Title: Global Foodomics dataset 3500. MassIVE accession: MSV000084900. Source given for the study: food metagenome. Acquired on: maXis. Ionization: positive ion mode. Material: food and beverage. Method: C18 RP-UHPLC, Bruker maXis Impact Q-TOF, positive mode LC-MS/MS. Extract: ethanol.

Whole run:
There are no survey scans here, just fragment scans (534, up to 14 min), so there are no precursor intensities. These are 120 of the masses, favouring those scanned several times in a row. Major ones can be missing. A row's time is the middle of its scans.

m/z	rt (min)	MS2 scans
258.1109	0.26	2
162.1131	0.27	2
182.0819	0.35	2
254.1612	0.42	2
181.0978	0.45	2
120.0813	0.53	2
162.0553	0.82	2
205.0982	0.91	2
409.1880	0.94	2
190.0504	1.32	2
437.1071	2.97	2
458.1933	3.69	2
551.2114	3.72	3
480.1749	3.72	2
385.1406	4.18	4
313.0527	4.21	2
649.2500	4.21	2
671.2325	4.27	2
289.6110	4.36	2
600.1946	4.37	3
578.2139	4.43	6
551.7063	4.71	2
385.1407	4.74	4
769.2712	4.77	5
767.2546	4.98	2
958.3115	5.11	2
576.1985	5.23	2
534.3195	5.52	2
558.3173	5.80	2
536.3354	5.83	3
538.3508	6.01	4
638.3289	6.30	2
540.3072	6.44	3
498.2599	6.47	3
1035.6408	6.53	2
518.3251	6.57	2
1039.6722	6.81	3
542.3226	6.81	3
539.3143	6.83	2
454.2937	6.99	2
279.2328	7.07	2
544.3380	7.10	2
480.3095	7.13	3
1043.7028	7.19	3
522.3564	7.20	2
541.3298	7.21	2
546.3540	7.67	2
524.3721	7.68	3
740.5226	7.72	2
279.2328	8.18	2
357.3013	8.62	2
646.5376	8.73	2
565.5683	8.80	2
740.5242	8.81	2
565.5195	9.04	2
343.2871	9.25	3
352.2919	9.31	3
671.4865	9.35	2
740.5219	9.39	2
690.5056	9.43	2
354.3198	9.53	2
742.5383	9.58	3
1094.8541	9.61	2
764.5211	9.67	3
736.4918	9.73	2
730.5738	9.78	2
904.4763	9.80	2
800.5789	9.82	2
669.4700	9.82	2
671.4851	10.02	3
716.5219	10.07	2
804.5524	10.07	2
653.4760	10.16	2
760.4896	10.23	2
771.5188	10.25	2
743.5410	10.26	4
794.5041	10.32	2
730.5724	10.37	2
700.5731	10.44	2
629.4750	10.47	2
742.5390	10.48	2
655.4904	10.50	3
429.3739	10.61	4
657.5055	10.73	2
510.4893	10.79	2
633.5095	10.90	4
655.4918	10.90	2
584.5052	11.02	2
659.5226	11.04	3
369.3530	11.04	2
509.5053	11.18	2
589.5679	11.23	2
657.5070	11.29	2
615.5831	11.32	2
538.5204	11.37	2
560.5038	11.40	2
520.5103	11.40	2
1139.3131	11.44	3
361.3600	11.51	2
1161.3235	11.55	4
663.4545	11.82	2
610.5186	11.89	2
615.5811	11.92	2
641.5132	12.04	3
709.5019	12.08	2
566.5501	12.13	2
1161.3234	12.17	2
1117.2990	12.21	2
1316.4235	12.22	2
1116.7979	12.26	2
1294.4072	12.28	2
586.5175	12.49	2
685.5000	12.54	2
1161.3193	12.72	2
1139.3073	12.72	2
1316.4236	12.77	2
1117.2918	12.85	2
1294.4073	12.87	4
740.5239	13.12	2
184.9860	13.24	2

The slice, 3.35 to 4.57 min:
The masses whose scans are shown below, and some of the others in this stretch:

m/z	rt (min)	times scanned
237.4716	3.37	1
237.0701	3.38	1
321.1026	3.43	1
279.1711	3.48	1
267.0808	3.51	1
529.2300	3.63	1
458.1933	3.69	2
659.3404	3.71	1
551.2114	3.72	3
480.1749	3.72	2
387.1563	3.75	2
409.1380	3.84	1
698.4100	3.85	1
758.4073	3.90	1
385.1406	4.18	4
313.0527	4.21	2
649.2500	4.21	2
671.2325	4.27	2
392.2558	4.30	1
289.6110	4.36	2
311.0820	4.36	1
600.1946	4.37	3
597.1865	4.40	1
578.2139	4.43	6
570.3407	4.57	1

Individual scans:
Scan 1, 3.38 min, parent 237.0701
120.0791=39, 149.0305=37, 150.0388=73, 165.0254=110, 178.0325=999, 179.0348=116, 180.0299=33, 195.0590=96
Ion C11H13N2O2S+, likely [M+H]+ of C11H12N2O2S; structure open.
Ranked candidates for C11H12N2O2S [M+H]+:
  N-[2-(6-oxo-7H-1,3-benzothiazol-2-yl)ethyl]acetamide, CC(=O)NCCc1nc2c(s1)CC(=O)C=C2: 28%
  CC(=O)NCCc1ccc2[nH]c(=O)sc2c1 (in silico): 4%
  N-[2-(2-imino-1,3-benzoxathiol-5-yl)ethyl]acetamide, CC(=O)NCCc1ccc2oc(=N)sc2c1: 4%
  something else: 64%
Annotated peaks:
  150.0388: C8H8NS+ (C3H5NO2 lost)
  165.0254: C8H7NOS+•
  178.0325: C9H8NOS+ (C2H5NO lost)
  195.0590: C9H11N2OS+ (C2H2O lost)

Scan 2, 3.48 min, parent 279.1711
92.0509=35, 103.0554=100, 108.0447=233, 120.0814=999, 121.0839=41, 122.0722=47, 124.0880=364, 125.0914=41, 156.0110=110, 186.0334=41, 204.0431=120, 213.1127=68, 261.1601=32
Ion C15H23N2O3+, likely [M+H]+ of C15H22N2O3; structure open.
Ranked candidates for C15H22N2O3 [M+H]+:
  H-Phe-Leu-OH, CC(C)CC(NC(=O)C(N)Cc1ccccc1)C(=O)O: 6%
  Phenylalanylisoleucine, CCC(C)C(NC(=O)C(N)Cc1ccccc1)C(=O)O: 4%
  something else: 90%
Annotated peaks:
  103.0554: C8H7+
  108.0447: C6H6NO+
  120.0814: C8H10N+

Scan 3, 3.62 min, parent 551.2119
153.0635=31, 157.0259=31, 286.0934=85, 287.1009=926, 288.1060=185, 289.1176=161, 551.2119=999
The ion is C27H35O12+. A better scan would help confirm this.

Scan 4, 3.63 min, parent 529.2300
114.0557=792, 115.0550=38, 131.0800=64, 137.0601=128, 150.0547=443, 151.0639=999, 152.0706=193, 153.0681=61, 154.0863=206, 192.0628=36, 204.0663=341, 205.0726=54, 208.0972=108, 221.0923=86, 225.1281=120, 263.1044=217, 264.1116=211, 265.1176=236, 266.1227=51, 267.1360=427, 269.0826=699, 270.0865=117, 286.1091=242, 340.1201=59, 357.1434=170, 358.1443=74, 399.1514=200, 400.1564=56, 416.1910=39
Best ion formula, uncertain: C26H33N4O8+. Another ion of the same compound would help confirm this.
Annotated peaks:
  114.0557: C5H8NO2+
  137.0601: C8H9O2+
  150.0547: C6H6N4O+•
  151.0639: C8H9NO2+•
  152.0706: C8H10NO2+
  154.0863: C8H12NO2+
  204.0663: C11H10NO3+
  208.0972: C11H14NO3+
  221.0923: C11H13N2O3+
  225.1281: C16H17O+
  263.1044: C13H15N2O4+
  264.1116: C13H16N2O4+•
  267.1360: C13H19N2O4+
  286.1091: C16H16NO4+
  340.1201: C19H18NO5+
  357.1434: C14H21N4O7+
  399.1514: C16H23N4O8+

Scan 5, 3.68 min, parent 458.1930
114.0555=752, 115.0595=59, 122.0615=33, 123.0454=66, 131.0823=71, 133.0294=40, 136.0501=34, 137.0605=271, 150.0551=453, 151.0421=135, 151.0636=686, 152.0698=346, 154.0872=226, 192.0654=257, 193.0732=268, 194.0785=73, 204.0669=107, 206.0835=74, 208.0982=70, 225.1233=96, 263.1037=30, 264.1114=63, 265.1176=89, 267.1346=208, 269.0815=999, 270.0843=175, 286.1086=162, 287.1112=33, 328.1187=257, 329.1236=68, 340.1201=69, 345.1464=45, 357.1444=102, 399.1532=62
Small ions: 154.0872 C8H12NO2+, 131.0823 C5H11N2O2+, 123.0454 C7H7O2+, 114.0555 C5H8NO2+.

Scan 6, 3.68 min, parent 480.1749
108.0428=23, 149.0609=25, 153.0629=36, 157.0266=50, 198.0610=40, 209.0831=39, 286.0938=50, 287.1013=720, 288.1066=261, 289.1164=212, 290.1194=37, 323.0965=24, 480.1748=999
Ranked ion formulas (unconfirmed): C23H27N3NaO7+ 0.08.

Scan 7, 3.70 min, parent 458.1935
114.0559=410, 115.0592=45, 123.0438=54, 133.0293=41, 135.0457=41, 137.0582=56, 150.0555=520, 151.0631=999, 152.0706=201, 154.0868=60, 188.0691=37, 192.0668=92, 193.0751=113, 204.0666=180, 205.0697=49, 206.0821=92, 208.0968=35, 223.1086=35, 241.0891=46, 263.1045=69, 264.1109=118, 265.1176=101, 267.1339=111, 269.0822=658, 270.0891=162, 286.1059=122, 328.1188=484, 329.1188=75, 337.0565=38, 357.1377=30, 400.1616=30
Small ions: 114.0559 C5H8NO2+. Ranked ion formulas (unconfirmed): C23H28N3O7+ 0.42.

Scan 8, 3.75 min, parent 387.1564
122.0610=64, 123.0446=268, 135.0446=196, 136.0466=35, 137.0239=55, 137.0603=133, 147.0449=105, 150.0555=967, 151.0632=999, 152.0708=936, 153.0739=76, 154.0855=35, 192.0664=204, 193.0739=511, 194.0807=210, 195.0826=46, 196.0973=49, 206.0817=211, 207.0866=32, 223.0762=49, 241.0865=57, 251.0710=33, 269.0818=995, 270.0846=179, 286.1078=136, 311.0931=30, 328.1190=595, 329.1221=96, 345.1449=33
[M+H]+ of C20H22N2O6; a weak lead is N-Acetyldopamine dimer-3, CC(=O)NCCc1ccc2c(c1)OC(NC(C)=O)C(c1ccc(O)c(O)c1)O2 or something close to it. Likely class: Benzodioxanes.
Ranked candidates for C20H22N2O6 [M+H]+:
  N-Acetyldopamine dimer-3, CC(=O)NCCc1ccc2c(c1)OC(NC(C)=O)C(c1ccc(O)c(O)c1)O2: 38%
  N-Acetyldopamine dimer-1, CC(=O)NCCc1ccc2c(c1)OC(c1ccc(O)c(O)c1)C(NC(C)=O)O2: 35%
  something else: 27%
Annotated peaks:
  122.0610: C7H8NO+
  123.0446: C7H7O2+
  135.0446: C8H7O2+
  137.0239: C7H5O3+
  137.0603: C8H9O2+
  147.0449: C9H7O2+
  150.0555: C8H8NO2+
  151.0632: C8H9NO2+•
  152.0708: C8H10NO2+
  192.0664: C10H10NO3+
  193.0739: C10H11NO3+•
  196.0973: C10H14NO3+
  206.0817: C11H12NO3+
  223.0762: C15H11O2+
  241.0865: C15H13O3+
  269.0818: C16H13O4+
  286.1078: C16H16NO4+
  328.1190: C18H18NO5+ (C2H5NO lost)

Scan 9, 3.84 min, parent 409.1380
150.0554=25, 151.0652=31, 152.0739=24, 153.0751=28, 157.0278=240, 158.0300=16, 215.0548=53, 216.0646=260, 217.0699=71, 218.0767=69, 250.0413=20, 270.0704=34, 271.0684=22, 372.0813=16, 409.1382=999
Best ion formula, uncertain: C20H22N2NaO6+. Another ion of the same compound would help confirm this.
Annotated peaks:
  150.0554: C8H8NO2+
  157.0278: C8H6NaO2+
  215.0548: C7H12NaO6+
  216.0646: C10H11NNaO3+
  270.0704: C19H10O2+•
  409.1382: C20H22N2NaO6+ (precursor)

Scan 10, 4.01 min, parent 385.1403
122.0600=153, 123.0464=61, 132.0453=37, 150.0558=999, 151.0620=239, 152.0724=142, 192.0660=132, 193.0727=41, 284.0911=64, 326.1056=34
[M+H]+ of C20H20N2O6; a weak lead is N-Acetyldopamine dimer-2, CC(=O)NC=Cc1ccc2c(c1)OC(c1ccc(O)c(O)c1)C(NC(C)=O)O2 or something close to it. Likely class: Benzodioxanes.
Ranked candidates for C20H20N2O6 [M+H]+:
  N-Acetyldopamine dimer-2, CC(=O)NC=Cc1ccc2c(c1)OC(c1ccc(O)c(O)c1)C(NC(C)=O)O2: 38%
  CC(=O)NC=Cc1ccc2c(c1)OC(NC(C)=O)C(c1ccc(O)c(O)c1)O2: 30%
  CC(=O)NC1Oc2ccc(C=C(N)C(C)=O)cc2OC1c1ccc(O)c(O)c1: 4%
  something else: 28%
Annotated peaks:
  122.0600: C7H8NO+
  150.0558: C8H8NO2+
  152.0724: C8H10NO2+
  192.0660: C10H10NO3+
  193.0727: C7H13O6+

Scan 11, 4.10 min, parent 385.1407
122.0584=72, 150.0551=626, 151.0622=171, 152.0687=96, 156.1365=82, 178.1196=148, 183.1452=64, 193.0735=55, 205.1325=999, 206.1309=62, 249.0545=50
Best ion formula, uncertain: C20H21N2O6+. A better scan would help confirm this.

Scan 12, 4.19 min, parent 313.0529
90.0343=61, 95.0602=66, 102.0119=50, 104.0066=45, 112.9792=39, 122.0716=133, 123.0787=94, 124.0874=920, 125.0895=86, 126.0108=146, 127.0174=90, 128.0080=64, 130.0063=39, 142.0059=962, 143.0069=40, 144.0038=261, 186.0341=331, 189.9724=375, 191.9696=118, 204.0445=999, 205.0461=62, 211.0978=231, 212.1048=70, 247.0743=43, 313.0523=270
The ion is C12H14ClN4O2S+. Likely class: Benzene and substituted derivatives.
Annotated peaks:
  90.0343: C6H4N+
  95.0602: C5H7N2+
  122.0716: C6H8N3+
  124.0874: C6H10N3+
  126.0108: C6H5ClN+
  142.0059: C6H5ClNO+
  186.0341: C6H8N3O2S+
  189.9724: C6H5ClNO2S+
  211.0978: C12H11N4+
  247.0743: C12H12ClN4+ (H2O2S lost)
  313.0523: C12H14ClN4O2S+ (precursor)

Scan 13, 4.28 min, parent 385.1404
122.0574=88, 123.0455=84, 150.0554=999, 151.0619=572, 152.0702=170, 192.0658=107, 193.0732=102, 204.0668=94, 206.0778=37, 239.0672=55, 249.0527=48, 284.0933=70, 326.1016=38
[M+H]+ of C20H20N2O6; a weak lead is N-Acetyldopamine dimer-2, CC(=O)NC=Cc1ccc2c(c1)OC(c1ccc(O)c(O)c1)C(NC(C)=O)O2 or something close to it. Likely class: Benzodioxanes.
Ranked candidates for C20H20N2O6 [M+H]+:
  N-Acetyldopamine dimer-2, CC(=O)NC=Cc1ccc2c(c1)OC(c1ccc(O)c(O)c1)C(NC(C)=O)O2: 38%
  CC(=O)NC=Cc1ccc2c(c1)OC(NC(C)=O)C(c1ccc(O)c(O)c1)O2: 30%
  CC(=O)NC1Oc2ccc(C=C(N)C(C)=O)cc2OC1c1ccc(O)c(O)c1: 4%
  something else: 28%
Annotated peaks:
  123.0455: C7H7O2+
  150.0554: C8H8NO2+
  192.0658: C10H10NO3+
  193.0732: C10H11NO3+•
  204.0668: C11H10NO3+
  239.0672: C10H11N2O5+
  249.0527: C11H9N2O5+
  284.0933: C16H14NO4+

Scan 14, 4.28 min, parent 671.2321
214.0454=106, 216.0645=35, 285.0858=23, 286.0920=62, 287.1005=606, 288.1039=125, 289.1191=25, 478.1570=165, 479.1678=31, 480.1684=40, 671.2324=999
Ranked ion formulas (unconfirmed): C29H39N2O16+ 0.25.

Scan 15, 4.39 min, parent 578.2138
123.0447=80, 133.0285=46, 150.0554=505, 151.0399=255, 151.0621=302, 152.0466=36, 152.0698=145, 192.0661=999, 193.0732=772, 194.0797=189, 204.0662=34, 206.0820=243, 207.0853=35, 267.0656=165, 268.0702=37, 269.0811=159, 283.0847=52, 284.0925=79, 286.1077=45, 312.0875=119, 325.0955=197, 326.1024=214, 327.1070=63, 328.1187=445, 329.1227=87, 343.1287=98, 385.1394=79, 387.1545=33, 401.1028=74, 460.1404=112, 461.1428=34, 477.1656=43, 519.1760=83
[M+H]+ of C30H31N3O9; a weak lead is CC(=O)NCCc1ccc2c(c1)OC(c1ccc3c(c1)OC(NC(C)=O)C(c1ccc(O)c(O)c1)O3)C(NC(C)=O)O2 or something close to it. Likely class: Benzodioxanes.
Ranked candidates for C30H31N3O9 [M+H]+:
  CC(=O)NCCc1ccc2c(c1)OC(NC(C)=O)C(c1ccc3c(c1)OC(NC(C)=O)C(c1ccc(O)c(O)c1)O3)O2: 11%
  CC(=O)NCCc1ccc2c(c1)OC(c1ccc3c(c1)OC(NC(C)=O)C(c1ccc(O)c(O)c1)O3)C(NC(C)=O)O2: 11%
  CC(=O)NCCc1ccc2c(c1)OC(c1ccc3c(c1)OC(c1ccc(O)c(O)c1)C(NC(C)=O)O3)C(NC(C)=O)O2: 11%
  CC(=O)NCCc1ccc2c(c1)OC(NC(C)=O)C(c1ccc3c(c1)OC(c1ccc(O)c(O)c1)C(NC(C)=O)O3)O2: 10%
  something else: 57%
Annotated peaks:
  123.0447: C7H7O2+
  133.0285: C8H5O2+
  150.0554: C8H8NO2+
  151.0399: C8H7O3+
  192.0661: C10H10NO3+
  206.0820: C11H12NO3+
  267.0656: C16H11O4+
  284.0925: C16H14NO4+
  286.1077: C16H16NO4+
  312.0875: C17H14NO5+
  325.0955: C18H15NO5+•
  326.1024: C18H16NO5+
  328.1187: C18H18NO5+
  401.1028: C24H17O6+
  460.1404: C26H22NO7+
  477.1656: C26H25N2O7+
  519.1760: C28H27N2O8+ (C2H5NO lost)

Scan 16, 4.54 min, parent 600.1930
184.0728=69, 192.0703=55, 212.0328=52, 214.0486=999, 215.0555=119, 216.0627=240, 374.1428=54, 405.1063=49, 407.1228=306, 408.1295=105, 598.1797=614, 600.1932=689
Comes out with scan 15, and the two masses fit one molecule, C30H31N3O9, as [M+H]+ there and [M+Na]+ here. Without that clue: No confident match or formula.

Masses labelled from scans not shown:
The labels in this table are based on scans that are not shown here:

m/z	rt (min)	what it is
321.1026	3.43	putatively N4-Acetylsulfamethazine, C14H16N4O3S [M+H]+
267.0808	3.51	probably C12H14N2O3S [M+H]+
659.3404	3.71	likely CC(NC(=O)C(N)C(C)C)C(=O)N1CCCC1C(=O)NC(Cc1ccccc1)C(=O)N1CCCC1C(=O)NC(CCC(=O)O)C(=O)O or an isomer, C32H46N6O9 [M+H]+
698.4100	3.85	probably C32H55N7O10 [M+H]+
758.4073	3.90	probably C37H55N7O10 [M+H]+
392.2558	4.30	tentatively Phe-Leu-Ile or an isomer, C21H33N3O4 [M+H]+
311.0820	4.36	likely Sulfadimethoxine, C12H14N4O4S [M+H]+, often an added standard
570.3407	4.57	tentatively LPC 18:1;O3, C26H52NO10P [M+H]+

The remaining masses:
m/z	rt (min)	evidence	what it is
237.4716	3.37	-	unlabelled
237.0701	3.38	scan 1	probably C11H12N2O2S [M+H]+
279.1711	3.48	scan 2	probably C15H22N2O3 [M+H]+
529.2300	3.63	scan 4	tentatively C26H33N4O8+
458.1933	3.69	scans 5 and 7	unlabelled
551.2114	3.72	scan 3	probably C27H35O12+
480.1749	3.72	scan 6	unlabelled
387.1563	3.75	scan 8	tentatively N-Acetyldopamine dimer-3 or an isomer, C20H22N2O6 [M+H]+
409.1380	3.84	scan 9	tentatively C20H22N2NaO6+
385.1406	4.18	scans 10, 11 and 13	tentatively N-Acetyldopamine dimer-2 or an isomer, C20H20N2O6 [M+H]+
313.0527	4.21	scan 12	C12H14ClN4O2S+
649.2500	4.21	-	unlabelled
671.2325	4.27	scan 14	unlabelled
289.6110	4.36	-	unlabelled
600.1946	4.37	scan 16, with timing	probably [M+Na]+ of the molecule that gives 578.2139 (C30H31N3O9)
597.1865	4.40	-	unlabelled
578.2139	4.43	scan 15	tentatively CC(=O)NCCc1ccc2c(c1)OC(c1ccc3c(c1)OC(NC(C)=O)C(c1ccc(O)c(O)c1)O3)C(NC(C)=O)O2 or an isomer, C30H31N3O9 [M+H]+

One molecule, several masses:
- At 4.43 min, 2 masses probably come from one molecule, tentatively CC(=O)NCCc1ccc2c(c1)OC(c1ccc3c(c1)OC(NC(C)=O)C(c1ccc(O)c(O)c1)O3)C(NC(C)=O)O2 or an isomer (C30H31N3O9): 578.2139 [M+H]+ and 600.1946 [M+Na]+.